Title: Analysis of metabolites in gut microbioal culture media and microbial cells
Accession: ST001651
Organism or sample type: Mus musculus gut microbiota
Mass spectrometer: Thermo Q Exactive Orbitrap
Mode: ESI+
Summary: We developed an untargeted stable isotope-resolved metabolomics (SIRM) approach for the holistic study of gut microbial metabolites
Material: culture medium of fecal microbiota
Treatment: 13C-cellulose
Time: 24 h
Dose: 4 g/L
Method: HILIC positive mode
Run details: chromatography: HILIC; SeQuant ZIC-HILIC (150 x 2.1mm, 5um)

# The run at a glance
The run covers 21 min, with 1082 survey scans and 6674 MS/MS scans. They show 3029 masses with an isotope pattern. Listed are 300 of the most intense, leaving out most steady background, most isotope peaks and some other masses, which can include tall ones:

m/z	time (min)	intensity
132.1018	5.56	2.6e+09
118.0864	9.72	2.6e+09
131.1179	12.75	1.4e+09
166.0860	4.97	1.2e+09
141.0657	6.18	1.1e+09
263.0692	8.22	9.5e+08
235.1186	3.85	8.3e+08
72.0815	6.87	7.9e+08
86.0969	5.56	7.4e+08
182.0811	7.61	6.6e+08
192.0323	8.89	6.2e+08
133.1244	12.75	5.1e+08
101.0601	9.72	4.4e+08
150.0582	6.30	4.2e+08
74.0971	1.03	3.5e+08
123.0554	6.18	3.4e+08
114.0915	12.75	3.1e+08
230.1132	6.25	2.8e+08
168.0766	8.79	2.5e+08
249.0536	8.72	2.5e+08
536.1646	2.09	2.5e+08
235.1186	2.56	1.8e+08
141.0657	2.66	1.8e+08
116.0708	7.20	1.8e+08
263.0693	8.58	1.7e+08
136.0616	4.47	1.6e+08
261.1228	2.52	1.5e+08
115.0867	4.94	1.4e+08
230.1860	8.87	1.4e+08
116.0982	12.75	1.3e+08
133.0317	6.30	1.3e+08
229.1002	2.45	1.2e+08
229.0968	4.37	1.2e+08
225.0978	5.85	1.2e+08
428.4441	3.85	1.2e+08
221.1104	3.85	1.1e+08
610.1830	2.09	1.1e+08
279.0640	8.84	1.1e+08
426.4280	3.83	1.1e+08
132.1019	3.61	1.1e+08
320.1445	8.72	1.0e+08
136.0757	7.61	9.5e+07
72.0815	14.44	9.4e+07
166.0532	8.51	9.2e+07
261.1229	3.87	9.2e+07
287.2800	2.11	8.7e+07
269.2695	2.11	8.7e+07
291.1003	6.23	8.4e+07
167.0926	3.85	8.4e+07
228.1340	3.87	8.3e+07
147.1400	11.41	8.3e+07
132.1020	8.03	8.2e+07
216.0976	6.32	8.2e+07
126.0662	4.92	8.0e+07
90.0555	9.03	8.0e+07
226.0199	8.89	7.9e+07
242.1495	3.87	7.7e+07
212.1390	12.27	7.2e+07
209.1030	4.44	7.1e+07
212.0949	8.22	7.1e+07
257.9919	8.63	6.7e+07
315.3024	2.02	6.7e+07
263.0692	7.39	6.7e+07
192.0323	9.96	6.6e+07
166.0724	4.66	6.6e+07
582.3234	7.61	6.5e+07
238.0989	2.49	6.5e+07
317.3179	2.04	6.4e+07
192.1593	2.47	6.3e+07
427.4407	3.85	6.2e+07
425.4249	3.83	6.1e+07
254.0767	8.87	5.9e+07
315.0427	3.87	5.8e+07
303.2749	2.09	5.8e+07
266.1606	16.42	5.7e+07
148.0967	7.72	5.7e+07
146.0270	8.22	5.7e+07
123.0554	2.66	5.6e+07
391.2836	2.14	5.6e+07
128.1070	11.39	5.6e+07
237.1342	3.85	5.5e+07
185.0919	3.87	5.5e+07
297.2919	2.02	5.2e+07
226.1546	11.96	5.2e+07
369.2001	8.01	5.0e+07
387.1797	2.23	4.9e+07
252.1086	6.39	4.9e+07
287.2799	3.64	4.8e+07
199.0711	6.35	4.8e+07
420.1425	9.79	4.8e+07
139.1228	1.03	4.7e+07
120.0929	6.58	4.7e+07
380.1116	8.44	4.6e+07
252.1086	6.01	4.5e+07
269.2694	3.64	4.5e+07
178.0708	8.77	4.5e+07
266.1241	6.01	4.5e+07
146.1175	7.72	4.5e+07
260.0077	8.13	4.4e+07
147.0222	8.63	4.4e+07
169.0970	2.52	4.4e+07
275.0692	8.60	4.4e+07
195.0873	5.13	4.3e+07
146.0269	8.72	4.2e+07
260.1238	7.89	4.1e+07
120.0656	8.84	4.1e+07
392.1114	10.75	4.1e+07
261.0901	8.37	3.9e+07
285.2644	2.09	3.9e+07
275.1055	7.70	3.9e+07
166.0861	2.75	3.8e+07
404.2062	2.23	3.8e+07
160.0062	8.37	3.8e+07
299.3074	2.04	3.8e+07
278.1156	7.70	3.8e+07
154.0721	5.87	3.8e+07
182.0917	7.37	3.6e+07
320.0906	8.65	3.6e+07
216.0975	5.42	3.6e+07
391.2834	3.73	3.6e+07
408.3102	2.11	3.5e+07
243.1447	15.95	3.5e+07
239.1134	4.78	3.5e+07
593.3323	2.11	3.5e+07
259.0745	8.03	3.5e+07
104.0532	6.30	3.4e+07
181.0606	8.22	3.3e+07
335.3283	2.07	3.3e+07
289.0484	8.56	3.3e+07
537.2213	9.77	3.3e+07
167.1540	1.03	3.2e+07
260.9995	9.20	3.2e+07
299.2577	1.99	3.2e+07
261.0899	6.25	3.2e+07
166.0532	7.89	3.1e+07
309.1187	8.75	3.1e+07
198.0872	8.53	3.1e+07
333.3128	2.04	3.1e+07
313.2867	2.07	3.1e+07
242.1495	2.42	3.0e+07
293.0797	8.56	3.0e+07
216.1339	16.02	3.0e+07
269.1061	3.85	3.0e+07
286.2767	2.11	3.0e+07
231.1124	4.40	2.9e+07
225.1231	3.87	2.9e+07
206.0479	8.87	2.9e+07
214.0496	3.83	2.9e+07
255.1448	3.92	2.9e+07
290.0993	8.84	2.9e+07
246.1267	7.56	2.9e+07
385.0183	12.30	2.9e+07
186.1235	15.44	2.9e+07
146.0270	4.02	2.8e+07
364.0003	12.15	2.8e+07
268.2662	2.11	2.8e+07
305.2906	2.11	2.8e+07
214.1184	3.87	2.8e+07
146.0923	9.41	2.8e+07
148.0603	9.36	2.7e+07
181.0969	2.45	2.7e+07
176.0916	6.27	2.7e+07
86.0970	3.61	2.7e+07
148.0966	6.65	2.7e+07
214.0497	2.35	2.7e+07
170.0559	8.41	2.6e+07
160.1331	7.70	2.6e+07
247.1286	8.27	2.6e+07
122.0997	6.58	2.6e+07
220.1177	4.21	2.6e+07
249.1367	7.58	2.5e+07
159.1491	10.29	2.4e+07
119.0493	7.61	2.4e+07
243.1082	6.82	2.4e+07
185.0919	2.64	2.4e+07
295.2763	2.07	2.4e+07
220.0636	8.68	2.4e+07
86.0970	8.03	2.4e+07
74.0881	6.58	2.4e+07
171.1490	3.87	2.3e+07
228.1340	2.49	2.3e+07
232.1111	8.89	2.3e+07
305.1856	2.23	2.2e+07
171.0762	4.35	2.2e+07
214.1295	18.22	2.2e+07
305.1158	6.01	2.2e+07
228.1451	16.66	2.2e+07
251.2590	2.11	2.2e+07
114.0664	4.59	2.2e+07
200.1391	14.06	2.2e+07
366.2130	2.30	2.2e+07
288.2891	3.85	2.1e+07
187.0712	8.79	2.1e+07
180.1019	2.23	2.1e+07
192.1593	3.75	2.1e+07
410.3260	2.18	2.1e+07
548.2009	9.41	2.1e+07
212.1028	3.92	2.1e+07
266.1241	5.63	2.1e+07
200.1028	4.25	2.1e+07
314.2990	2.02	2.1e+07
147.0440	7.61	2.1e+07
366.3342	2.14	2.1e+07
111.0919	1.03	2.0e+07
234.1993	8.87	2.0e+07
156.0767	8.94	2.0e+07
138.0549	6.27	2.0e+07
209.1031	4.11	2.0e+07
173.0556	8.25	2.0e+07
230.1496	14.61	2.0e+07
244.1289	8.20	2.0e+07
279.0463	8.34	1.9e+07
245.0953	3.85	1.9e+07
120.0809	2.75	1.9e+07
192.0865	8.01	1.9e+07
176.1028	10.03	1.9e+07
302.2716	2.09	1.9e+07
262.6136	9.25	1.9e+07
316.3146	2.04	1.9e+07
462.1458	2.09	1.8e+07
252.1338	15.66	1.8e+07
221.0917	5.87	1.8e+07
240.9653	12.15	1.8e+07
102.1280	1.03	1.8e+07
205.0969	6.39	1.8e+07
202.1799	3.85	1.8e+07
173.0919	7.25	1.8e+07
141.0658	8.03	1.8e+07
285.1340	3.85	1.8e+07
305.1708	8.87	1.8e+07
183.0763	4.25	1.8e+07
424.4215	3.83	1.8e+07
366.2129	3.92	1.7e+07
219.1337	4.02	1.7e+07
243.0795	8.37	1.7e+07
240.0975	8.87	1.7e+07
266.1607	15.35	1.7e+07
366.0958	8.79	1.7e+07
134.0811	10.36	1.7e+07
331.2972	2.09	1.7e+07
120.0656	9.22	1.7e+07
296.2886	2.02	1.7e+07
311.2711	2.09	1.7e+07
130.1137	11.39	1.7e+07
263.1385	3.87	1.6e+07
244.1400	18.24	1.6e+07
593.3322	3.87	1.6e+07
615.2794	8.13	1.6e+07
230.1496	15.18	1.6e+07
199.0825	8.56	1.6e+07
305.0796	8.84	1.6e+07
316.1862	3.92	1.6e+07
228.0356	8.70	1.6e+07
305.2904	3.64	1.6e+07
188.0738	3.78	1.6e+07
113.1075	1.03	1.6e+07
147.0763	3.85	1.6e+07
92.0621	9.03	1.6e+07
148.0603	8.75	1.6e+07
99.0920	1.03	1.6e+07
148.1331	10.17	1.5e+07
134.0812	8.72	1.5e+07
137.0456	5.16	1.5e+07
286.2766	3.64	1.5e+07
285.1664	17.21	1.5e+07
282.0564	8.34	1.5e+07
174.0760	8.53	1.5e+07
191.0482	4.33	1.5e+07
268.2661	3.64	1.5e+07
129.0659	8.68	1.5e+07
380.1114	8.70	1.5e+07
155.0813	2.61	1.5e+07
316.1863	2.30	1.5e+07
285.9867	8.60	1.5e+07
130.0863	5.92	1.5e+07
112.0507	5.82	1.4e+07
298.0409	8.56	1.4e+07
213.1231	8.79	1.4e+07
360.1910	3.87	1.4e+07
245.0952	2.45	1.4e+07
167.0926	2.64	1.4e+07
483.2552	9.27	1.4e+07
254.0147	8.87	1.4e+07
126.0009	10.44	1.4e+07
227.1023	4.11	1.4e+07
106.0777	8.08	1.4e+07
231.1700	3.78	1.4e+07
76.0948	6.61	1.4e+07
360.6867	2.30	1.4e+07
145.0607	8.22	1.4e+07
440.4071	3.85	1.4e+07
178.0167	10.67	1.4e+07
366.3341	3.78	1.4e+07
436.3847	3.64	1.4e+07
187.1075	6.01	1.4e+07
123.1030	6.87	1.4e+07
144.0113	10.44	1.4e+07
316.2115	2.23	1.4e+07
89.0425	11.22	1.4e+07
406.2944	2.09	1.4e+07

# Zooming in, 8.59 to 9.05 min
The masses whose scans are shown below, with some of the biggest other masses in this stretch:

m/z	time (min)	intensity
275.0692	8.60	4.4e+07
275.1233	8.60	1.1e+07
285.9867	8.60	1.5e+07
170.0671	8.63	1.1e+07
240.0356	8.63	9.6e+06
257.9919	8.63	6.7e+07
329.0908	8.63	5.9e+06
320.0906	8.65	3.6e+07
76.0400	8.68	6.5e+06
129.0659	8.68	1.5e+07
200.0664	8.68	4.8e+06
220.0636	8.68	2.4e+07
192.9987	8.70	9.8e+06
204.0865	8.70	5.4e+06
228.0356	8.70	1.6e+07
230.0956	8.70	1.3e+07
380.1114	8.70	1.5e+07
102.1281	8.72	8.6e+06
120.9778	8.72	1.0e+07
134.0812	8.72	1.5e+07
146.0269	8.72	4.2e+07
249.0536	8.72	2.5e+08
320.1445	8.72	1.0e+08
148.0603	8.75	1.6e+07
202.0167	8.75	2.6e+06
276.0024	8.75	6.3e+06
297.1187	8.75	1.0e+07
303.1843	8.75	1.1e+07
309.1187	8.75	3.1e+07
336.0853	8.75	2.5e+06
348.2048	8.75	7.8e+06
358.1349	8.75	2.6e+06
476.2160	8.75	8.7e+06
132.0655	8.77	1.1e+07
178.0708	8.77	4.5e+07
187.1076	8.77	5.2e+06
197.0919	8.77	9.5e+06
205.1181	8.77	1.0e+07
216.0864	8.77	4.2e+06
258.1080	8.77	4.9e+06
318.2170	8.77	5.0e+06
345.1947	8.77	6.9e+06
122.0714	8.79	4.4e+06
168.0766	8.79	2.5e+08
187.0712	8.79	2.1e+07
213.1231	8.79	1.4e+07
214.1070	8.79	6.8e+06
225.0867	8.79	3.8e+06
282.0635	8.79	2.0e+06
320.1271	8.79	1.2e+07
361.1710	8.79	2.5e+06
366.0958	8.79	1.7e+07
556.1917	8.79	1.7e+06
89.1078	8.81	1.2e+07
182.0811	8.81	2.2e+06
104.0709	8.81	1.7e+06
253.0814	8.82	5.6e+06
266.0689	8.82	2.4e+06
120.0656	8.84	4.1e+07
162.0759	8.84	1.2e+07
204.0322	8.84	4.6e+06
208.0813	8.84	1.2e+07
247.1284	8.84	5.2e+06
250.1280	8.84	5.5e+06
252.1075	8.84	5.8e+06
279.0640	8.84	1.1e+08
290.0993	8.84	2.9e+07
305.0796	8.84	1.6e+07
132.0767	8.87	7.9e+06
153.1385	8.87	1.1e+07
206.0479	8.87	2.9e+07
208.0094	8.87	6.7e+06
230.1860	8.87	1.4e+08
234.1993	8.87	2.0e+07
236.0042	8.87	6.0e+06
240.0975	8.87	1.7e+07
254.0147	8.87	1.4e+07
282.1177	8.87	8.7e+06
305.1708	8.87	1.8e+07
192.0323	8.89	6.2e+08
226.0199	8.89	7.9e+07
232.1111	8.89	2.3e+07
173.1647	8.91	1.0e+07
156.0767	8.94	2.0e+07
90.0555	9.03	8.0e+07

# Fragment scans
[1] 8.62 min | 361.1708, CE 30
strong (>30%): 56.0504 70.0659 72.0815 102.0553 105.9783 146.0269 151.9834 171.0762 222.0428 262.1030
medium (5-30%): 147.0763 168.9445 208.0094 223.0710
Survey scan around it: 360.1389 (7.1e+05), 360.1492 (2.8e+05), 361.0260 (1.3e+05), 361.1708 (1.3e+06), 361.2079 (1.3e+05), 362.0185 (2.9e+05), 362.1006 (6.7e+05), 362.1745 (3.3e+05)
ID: Best ion formula, uncertain: C14H25N4O7+. Another ion of the same compound would help confirm this. Confidence 0.83.

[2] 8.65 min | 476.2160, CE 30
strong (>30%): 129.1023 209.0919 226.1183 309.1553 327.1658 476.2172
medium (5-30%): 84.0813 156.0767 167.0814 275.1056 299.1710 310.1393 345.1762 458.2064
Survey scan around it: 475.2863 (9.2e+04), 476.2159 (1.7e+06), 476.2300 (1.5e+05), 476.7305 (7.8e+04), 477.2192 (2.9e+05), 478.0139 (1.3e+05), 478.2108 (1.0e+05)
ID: Neutral losses: H2O to 458.2064. Fragments with one fitting formula: 156.0767 C6H10N3O2+, 84.0813 C5H10N+.

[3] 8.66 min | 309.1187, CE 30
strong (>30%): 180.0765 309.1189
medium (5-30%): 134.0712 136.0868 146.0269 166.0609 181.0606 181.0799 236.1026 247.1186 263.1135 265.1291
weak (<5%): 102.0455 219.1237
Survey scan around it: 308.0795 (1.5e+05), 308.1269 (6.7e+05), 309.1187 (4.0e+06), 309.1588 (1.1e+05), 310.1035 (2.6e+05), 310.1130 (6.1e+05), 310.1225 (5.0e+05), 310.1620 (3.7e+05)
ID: Best ion formula, uncertain: C13H17N4O5+. Confidence 0.65.

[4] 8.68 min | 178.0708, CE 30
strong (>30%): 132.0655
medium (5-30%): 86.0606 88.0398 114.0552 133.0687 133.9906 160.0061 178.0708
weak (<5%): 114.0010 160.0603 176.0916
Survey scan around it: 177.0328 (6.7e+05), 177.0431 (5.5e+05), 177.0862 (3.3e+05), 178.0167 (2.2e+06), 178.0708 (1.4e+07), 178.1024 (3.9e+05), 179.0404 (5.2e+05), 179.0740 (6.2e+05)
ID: C6H12NO5+; most likely C6H11NO5 as [M+H]+. No structure assigned. Confidence 0.99.
Candidates for C6H11NO5 [M+H]+, with the chance of each:
- 0.13 2-(carboxymethylamino)-3-hydroxybutanoic acid, CC(O)C(NCC(=O)O)C(=O)O
- 0.87 other

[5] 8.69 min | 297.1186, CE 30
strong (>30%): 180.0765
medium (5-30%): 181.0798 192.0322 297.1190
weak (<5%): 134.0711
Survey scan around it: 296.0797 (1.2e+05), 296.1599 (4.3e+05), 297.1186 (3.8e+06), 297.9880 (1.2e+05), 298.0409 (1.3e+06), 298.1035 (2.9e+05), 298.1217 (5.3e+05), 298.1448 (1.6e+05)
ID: C12H17N4O5+; most likely C12H16N4O5 as [M+H]+. No structure assigned. Confidence 0.75.

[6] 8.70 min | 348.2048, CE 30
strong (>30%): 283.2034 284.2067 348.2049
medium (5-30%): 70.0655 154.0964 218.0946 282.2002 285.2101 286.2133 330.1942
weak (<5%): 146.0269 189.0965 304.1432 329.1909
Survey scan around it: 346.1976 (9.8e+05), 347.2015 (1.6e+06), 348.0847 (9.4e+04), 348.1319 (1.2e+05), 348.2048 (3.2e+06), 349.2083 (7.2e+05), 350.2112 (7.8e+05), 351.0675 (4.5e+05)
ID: Neutral losses: H2O to 330.1942. Fragments with one fitting formula: 70.0655 C4H8N+.

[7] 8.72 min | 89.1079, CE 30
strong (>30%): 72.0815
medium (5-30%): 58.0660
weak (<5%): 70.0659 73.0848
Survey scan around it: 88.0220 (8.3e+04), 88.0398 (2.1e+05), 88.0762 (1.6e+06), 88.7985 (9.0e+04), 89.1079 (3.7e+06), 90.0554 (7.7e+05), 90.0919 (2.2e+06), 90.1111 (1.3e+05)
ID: C4H13N2+; most likely C4H12N2 as [M+H]+. No structure assigned. Confidence 0.81. Class: Organonitrogen compounds.
Candidates for C4H12N2 [M+H]+, with the chance of each:
- 0.11 Putrescine, NCCCCN
- 0.05 1,1-Dimethylethylenediamine, CN(C)CCN
- 0.03 N-Ethylethylenediamine, CCNCCN
- 0.81 other

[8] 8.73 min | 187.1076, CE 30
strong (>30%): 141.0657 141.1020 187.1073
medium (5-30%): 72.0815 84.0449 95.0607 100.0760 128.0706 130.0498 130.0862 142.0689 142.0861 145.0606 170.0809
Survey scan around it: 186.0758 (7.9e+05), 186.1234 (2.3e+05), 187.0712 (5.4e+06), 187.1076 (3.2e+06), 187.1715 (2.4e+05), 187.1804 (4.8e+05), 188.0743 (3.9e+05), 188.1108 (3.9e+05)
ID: C8H15N2O3+; most likely C8H14N2O3 as [M+H]+. No structure assigned. Confidence 0.74. Class: Carboxylic acids and derivatives. The spectrum may be mixed.

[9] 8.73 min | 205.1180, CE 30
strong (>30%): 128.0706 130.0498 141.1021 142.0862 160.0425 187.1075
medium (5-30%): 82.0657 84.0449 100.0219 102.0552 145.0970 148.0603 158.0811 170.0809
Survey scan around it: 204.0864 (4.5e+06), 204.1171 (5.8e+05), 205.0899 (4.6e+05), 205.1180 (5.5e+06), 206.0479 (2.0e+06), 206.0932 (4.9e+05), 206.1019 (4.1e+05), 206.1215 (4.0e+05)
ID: C8H17N2O4+; most likely C8H16N2O4 as [M+H]+. No structure assigned. Confidence 0.90.
Candidates for C8H16N2O4 [M+H]+, with the chance of each:
- 0.10 CC(CO)NC(CCC(N)=O)C(=O)O
- 0.08 NCCCNC(CCC(=O)O)C(=O)O
- 0.82 other

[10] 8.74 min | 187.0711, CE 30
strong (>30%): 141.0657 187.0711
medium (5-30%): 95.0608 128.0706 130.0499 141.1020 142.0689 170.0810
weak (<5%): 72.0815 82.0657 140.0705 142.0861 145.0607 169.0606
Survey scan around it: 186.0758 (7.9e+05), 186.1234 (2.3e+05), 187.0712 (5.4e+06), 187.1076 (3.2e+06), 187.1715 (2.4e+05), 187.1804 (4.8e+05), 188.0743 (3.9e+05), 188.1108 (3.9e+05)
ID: C7H11N2O4+; most likely C7H10N2O4 as [M+H]+. No structure assigned. Confidence 0.91. Class: Carboxylic acids and derivatives.

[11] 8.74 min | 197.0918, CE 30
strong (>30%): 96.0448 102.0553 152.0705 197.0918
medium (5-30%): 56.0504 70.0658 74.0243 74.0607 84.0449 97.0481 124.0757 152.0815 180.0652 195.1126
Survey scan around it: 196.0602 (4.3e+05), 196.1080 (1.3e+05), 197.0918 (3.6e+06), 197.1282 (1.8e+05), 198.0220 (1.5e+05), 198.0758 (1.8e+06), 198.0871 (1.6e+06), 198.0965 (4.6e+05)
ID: Ion formula C9H13N2O3+; adduct and structure open. Confidence 0.98.

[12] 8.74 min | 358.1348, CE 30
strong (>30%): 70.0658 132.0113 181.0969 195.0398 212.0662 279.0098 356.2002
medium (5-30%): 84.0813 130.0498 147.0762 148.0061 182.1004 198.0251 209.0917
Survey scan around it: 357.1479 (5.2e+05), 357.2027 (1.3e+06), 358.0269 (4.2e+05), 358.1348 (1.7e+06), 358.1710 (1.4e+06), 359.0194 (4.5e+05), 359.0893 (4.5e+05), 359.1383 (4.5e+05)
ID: Fragments with one fitting formula: 147.0762 C5H11N2O3+, 130.0498 C5H8NO3+, 84.0813 C5H10N+, 70.0658 C4H8N+. The spectrum may be mixed.

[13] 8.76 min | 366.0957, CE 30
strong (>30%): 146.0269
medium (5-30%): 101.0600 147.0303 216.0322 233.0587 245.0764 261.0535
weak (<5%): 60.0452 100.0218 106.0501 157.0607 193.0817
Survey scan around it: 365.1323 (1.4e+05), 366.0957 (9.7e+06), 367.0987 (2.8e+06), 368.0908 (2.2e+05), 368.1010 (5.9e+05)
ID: Formula candidates: C12H20N3O8S+, score 0.36.

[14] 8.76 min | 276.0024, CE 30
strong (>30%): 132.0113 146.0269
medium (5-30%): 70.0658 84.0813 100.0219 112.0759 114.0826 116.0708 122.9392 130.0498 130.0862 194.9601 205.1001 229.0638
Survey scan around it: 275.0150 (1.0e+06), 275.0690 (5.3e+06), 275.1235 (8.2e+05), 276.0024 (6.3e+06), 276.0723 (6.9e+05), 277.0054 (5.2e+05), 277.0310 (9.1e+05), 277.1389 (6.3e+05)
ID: Ion formula C6H14NO5S3+; adduct and structure open. Another ion of the same compound would help confirm this. Confidence 0.97.

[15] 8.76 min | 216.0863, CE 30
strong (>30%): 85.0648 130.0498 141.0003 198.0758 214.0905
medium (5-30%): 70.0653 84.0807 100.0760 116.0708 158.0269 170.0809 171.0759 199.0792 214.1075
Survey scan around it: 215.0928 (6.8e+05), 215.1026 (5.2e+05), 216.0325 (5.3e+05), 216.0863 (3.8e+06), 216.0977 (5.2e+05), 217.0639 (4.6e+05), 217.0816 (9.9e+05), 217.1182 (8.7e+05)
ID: Tentatively Succinyl-L-proline, O=C(O)CCC(=O)N1CCCC1C(=O)O (C9H13NO5, [M+H]+). Confidence 0.62.
Candidates for C9H13NO5 [M+H]+, with the chance of each:
- 0.62 Succinyl-L-proline, O=C(O)CCC(=O)N1CCCC1C(=O)O
- 0.38 other

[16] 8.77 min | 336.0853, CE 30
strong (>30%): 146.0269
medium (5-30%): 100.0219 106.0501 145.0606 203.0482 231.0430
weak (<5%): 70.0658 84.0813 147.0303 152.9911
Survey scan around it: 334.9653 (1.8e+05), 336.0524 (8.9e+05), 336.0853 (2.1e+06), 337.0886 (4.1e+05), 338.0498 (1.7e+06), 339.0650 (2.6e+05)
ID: Formula candidates: C11H18N3O7S+, score 0.50. Fragments with one fitting formula: 145.0606 C5H9N2O3+, 106.0501 C3H8NO3+.

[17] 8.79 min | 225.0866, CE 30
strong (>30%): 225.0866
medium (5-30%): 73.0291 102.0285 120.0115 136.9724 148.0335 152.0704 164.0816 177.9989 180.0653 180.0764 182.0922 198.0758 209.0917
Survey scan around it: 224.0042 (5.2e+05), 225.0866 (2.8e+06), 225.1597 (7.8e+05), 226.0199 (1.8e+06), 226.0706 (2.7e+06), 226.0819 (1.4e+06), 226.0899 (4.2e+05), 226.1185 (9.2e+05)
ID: Best ion formula, uncertain: C10H13N2O4+. Another ion of the same compound would help confirm this.

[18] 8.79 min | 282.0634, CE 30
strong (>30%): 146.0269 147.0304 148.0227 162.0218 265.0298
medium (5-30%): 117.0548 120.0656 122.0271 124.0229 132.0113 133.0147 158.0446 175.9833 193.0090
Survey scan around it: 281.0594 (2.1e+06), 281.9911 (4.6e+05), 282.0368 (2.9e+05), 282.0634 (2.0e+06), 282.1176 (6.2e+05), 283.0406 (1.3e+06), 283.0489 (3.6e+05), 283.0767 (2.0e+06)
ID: Fragments with one fitting formula: 120.0656 C4H10NO3+, 117.0548 C5H9O3+.

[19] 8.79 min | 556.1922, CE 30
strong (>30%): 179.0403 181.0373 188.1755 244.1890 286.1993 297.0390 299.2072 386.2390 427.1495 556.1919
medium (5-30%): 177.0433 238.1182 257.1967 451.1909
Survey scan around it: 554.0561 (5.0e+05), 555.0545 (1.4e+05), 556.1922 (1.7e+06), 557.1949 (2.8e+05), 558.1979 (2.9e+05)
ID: Neutral losses: C5H7NO3 to 427.1495.

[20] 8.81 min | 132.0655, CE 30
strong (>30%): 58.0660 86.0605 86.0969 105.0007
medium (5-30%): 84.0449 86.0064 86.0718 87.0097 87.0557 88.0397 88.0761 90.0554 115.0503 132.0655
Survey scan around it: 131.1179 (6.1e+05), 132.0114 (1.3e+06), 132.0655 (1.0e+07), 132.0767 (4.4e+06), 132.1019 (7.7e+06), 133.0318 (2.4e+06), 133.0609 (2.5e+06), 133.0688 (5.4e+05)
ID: Appears at about the same time as scan 4, which has this ion among its fragments, so it may be a piece broken off in the ion source. From this scan alone: C5H10NO3+; most likely C5H9NO3 as [M+H]+. No structure assigned. The spectrum may be mixed.

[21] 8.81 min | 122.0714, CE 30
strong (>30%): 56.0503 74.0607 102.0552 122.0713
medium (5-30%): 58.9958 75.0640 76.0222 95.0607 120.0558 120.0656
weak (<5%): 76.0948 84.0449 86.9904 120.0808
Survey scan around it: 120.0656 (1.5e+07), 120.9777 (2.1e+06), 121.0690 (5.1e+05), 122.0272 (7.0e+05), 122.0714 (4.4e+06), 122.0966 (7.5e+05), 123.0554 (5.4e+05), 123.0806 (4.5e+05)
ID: Best ion formula, uncertain: C6H8N3+. The call may need more than this one scan.

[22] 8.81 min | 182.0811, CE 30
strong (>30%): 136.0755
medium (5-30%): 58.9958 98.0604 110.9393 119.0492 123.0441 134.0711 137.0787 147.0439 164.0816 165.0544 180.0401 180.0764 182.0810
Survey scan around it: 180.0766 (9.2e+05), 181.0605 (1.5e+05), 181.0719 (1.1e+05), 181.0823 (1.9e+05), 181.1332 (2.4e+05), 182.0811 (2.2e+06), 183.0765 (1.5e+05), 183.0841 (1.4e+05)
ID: C9H12NO3+; most likely C9H11NO3 as [M+H]+. No structure assigned. Confidence 0.89.
Candidates for C9H11NO3 [M+H]+, with the chance of each:
- 0.34 o-Tyrosine, NC(Cc1ccccc1O)C(=O)O
- 0.24 Tyrosine, NC(Cc1ccc(O)cc1)C(=O)O
- 0.06 3-Hydroxyphenylalanine, NC(Cc1cccc(O)c1)C(=O)O
- 0.36 other

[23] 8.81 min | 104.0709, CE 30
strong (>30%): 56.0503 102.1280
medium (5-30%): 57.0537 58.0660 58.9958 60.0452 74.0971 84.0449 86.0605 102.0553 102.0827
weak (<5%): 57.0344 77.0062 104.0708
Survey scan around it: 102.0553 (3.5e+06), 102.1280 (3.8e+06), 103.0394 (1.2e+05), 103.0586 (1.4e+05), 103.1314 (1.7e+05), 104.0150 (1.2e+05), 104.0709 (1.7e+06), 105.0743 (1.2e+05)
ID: Ion formula C4H10NO2+; adduct and structure open. Confidence 1.00.

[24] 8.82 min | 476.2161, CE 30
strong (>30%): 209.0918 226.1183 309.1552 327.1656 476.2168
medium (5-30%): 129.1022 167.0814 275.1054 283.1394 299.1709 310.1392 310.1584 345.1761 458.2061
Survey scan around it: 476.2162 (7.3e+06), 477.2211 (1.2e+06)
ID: Neutral losses: H2O to 458.2061.

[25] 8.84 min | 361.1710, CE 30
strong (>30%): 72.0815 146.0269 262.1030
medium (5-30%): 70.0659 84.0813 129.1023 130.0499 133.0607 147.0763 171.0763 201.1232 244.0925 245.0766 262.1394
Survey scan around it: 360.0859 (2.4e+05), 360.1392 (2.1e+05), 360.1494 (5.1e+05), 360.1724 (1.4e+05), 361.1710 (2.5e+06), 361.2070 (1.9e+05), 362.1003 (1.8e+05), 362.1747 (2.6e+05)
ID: Best ion formula, uncertain: C14H25N4O7+. The call may need more than this one scan. Confidence 0.66.

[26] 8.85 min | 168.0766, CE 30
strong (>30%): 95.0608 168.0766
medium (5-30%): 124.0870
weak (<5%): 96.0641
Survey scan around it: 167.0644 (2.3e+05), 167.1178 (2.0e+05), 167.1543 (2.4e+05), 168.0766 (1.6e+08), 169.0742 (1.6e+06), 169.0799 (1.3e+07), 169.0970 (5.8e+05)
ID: [M+H]+ of C7H9N3O2, probably Spinacine, O=C(O)C1Cc2[nH]cnc2CN1. Confidence 0.86. Class: Carboxylic acids and derivatives.
Candidates for C7H9N3O2 [M+H]+, with the chance of each:
- 0.86 Spinacine, O=C(O)C1Cc2[nH]cnc2CN1
- 0.14 other

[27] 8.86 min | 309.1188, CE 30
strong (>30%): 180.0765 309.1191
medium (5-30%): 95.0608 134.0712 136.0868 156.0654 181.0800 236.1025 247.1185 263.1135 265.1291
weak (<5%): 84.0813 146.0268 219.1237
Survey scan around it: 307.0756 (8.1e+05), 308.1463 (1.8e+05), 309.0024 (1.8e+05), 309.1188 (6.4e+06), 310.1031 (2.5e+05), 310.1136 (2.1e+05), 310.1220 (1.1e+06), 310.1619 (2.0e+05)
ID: Best ion formula, uncertain: C13H17N4O5+. Confidence 0.65.

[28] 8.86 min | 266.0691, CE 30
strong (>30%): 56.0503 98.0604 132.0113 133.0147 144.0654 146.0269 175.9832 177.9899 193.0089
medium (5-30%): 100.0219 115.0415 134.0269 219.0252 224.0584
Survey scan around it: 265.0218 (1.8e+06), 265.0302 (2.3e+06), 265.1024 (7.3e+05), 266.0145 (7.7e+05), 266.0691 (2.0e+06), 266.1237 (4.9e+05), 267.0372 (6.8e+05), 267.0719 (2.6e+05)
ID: C9H16NO6S+; most likely C9H15NO6S as [M+H]+. No structure assigned. Confidence 0.89. Class: Carboxylic acids and derivatives.

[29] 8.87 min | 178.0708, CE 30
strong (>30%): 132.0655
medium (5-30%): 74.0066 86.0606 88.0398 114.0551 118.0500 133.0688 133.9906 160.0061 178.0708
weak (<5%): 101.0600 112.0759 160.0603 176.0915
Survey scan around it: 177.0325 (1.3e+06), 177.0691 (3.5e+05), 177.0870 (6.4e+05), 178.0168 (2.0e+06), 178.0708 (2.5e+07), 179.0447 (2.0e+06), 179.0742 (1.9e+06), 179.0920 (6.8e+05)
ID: C6H12NO5+; most likely C6H11NO5 as [M+H]+. No structure assigned. Confidence 0.97.
Candidates for C6H11NO5 [M+H]+, with the chance of each:
- 0.12 2-(carboxymethylamino)-3-hydroxybutanoic acid, CC(O)C(NCC(=O)O)C(=O)O
- 0.88 other

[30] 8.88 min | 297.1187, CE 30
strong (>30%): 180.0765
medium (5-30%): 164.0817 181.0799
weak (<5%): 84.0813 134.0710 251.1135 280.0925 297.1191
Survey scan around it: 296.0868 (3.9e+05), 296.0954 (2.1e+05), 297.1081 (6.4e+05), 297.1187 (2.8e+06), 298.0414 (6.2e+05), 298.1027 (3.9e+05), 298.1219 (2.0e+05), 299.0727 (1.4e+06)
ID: C12H17N4O5+; most likely C12H16N4O5 as [M+H]+. No structure assigned. Confidence 0.73.

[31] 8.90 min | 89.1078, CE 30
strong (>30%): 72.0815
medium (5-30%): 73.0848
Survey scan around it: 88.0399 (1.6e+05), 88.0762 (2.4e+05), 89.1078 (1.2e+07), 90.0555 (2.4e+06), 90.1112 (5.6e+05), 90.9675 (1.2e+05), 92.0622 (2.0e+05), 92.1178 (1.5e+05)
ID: C4H13N2+; most likely C4H12N2 as [M+H]+. No structure assigned. Confidence 0.88. Class: Organonitrogen compounds.
Candidates for C4H12N2 [M+H]+, with the chance of each:
- 0.45 Putrescine, NCCCCN
- 0.55 other

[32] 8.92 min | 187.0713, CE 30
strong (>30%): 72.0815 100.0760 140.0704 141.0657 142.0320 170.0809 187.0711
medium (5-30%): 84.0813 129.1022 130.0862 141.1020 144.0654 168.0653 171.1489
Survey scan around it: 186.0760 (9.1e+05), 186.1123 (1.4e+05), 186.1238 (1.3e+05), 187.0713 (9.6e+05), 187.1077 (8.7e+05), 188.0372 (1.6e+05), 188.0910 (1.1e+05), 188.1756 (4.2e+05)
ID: Best ion formula, uncertain: C7H11N2O4+. Confidence 0.87.
Candidates for C7H10N2O4 [M+H]+, with the chance of each:
- 0.32 AMPA, Cc1onc(O)c1CC(N)C(=O)O
- 0.07 2-amino-3-(3,5-dioxopyrrolidin-2-yl)propanoic acid, NC(CC1NC(=O)CC1=O)C(=O)O
- 0.03 2-amino-4-(3-oxo-1,2-oxazol-5-yl)butanoic acid, NC(CCc1cc(=O)[nH]o1)C(=O)O
- 0.58 other

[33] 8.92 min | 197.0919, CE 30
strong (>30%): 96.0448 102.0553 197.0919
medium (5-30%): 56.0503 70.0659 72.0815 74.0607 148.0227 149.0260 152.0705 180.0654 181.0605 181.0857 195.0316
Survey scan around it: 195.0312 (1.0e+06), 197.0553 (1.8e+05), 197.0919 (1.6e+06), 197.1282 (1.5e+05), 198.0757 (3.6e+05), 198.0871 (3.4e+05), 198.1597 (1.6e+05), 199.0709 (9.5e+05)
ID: Ion formula C9H13N2O3+; adduct and structure open. Confidence 0.98.

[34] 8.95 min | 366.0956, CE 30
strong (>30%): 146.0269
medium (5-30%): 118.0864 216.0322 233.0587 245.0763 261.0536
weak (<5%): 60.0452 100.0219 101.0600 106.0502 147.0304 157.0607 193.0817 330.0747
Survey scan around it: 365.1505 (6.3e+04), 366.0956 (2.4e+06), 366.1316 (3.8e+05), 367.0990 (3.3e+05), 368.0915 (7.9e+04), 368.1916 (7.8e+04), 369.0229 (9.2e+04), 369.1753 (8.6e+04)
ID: Formula candidates: C12H20N3O8S+, score 0.46. Fragments with one fitting formula: 118.0864 C5H12NO2+.

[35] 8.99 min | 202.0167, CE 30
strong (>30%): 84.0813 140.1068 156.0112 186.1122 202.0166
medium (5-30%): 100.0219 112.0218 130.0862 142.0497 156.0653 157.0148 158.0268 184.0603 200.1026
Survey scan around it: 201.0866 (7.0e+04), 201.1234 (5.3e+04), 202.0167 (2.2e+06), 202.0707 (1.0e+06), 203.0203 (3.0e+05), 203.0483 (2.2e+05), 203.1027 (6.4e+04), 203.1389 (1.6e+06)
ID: C7H8NO4S+; most likely C7H7NO4S as [M+H]+. No structure assigned. Some main peaks are unassigned, so the spectrum may be mixed.

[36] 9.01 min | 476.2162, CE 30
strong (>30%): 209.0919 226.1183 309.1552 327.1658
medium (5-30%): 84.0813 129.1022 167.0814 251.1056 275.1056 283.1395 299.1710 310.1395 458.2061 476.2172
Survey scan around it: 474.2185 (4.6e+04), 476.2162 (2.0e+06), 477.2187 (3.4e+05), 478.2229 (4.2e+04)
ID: Neutral losses: H2O to 458.2061. Fragments with one fitting formula: 84.0813 C5H10N+.

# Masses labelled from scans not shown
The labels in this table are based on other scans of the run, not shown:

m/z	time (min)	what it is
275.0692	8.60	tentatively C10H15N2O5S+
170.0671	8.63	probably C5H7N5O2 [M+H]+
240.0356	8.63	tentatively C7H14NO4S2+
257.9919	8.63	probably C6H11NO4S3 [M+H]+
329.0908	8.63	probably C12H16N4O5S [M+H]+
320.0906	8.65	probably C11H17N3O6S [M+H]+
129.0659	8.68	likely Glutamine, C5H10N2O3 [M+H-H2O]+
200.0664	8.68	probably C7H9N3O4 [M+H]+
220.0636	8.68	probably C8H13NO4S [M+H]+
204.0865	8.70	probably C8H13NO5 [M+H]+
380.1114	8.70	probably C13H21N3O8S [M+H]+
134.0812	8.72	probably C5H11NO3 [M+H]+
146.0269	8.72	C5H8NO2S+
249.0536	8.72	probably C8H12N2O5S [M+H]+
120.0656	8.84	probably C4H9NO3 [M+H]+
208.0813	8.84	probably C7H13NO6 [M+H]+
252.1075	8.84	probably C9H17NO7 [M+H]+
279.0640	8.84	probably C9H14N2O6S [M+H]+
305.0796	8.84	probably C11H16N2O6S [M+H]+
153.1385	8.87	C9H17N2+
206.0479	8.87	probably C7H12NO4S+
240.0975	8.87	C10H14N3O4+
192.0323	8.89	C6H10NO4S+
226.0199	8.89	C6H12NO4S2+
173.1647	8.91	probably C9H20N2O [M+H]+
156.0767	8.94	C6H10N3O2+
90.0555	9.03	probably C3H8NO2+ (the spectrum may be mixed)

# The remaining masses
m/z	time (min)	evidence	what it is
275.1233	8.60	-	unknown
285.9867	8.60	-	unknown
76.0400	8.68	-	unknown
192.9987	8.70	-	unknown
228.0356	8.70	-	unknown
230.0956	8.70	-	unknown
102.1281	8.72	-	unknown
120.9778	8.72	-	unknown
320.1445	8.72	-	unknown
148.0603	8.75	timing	probably an in-source fragment of the molecule that gives 205.1181 (C8H16N2O4)
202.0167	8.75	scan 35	probably C7H7NO4S [M+H]+ (the spectrum may be mixed)
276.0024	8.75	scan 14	probably C6H14NO5S3+
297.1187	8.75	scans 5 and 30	probably C12H16N4O5 [M+H]+
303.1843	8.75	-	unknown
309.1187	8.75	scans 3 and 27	tentatively C13H17N4O5+
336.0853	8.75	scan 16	unknown
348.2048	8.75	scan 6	unknown
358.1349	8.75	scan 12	unknown
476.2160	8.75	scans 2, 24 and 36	unknown
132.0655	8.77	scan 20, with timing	C5H10NO3+, probably an in-source fragment of the molecule that gives 178.0708 (C6H11NO5)
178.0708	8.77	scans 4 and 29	probably C6H11NO5 [M+H]+
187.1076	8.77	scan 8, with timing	probably [M+H-H2O]+ of the molecule that gives 205.1181 (C8H16N2O4)
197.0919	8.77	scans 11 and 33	C9H13N2O3+
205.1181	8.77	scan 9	probably C8H16N2O4 [M+H]+
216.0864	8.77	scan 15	tentatively Succinyl-L-proline, C9H13NO5 [M+H]+
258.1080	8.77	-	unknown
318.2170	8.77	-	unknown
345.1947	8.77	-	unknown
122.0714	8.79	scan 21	tentatively C6H8N3+
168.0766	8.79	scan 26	likely Spinacine, C7H9N3O2 [M+H]+
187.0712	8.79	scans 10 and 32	probably C7H10N2O4 [M+H]+
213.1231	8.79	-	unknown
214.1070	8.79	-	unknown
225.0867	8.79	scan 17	tentatively C10H13N2O4+
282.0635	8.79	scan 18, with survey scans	probably an isotope peak of 279.0640
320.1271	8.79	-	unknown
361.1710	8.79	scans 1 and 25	tentatively C14H25N4O7+
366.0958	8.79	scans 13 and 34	unknown
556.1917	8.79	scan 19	unknown
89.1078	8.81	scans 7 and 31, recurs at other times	probably C4H12N2 [M+H]+ (perhaps background, or a peak's tail)
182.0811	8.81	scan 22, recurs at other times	probably C9H11NO3 [M+H]+ (perhaps background, or a peak's tail)
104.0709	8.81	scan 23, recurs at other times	C4H10NO2+ (perhaps background, or a peak's tail)
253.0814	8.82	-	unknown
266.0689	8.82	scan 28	probably C9H15NO6S [M+H]+
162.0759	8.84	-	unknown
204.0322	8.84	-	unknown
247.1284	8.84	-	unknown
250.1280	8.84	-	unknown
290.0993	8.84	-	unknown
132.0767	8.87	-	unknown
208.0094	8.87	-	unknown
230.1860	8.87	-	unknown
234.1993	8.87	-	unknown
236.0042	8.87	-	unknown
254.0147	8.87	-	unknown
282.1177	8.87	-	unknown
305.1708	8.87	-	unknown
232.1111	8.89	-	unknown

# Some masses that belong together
- At 8.77 min, 2 masses probably come from one molecule, C6H11NO5: 178.0708 [M+H]+ and 132.0655 fragment.
- At 8.77 min, 3 masses probably come from one molecule, C8H16N2O4: 205.1181 [M+H]+, 187.1076 [M+H-H2O]+ and 148.0603 fragment.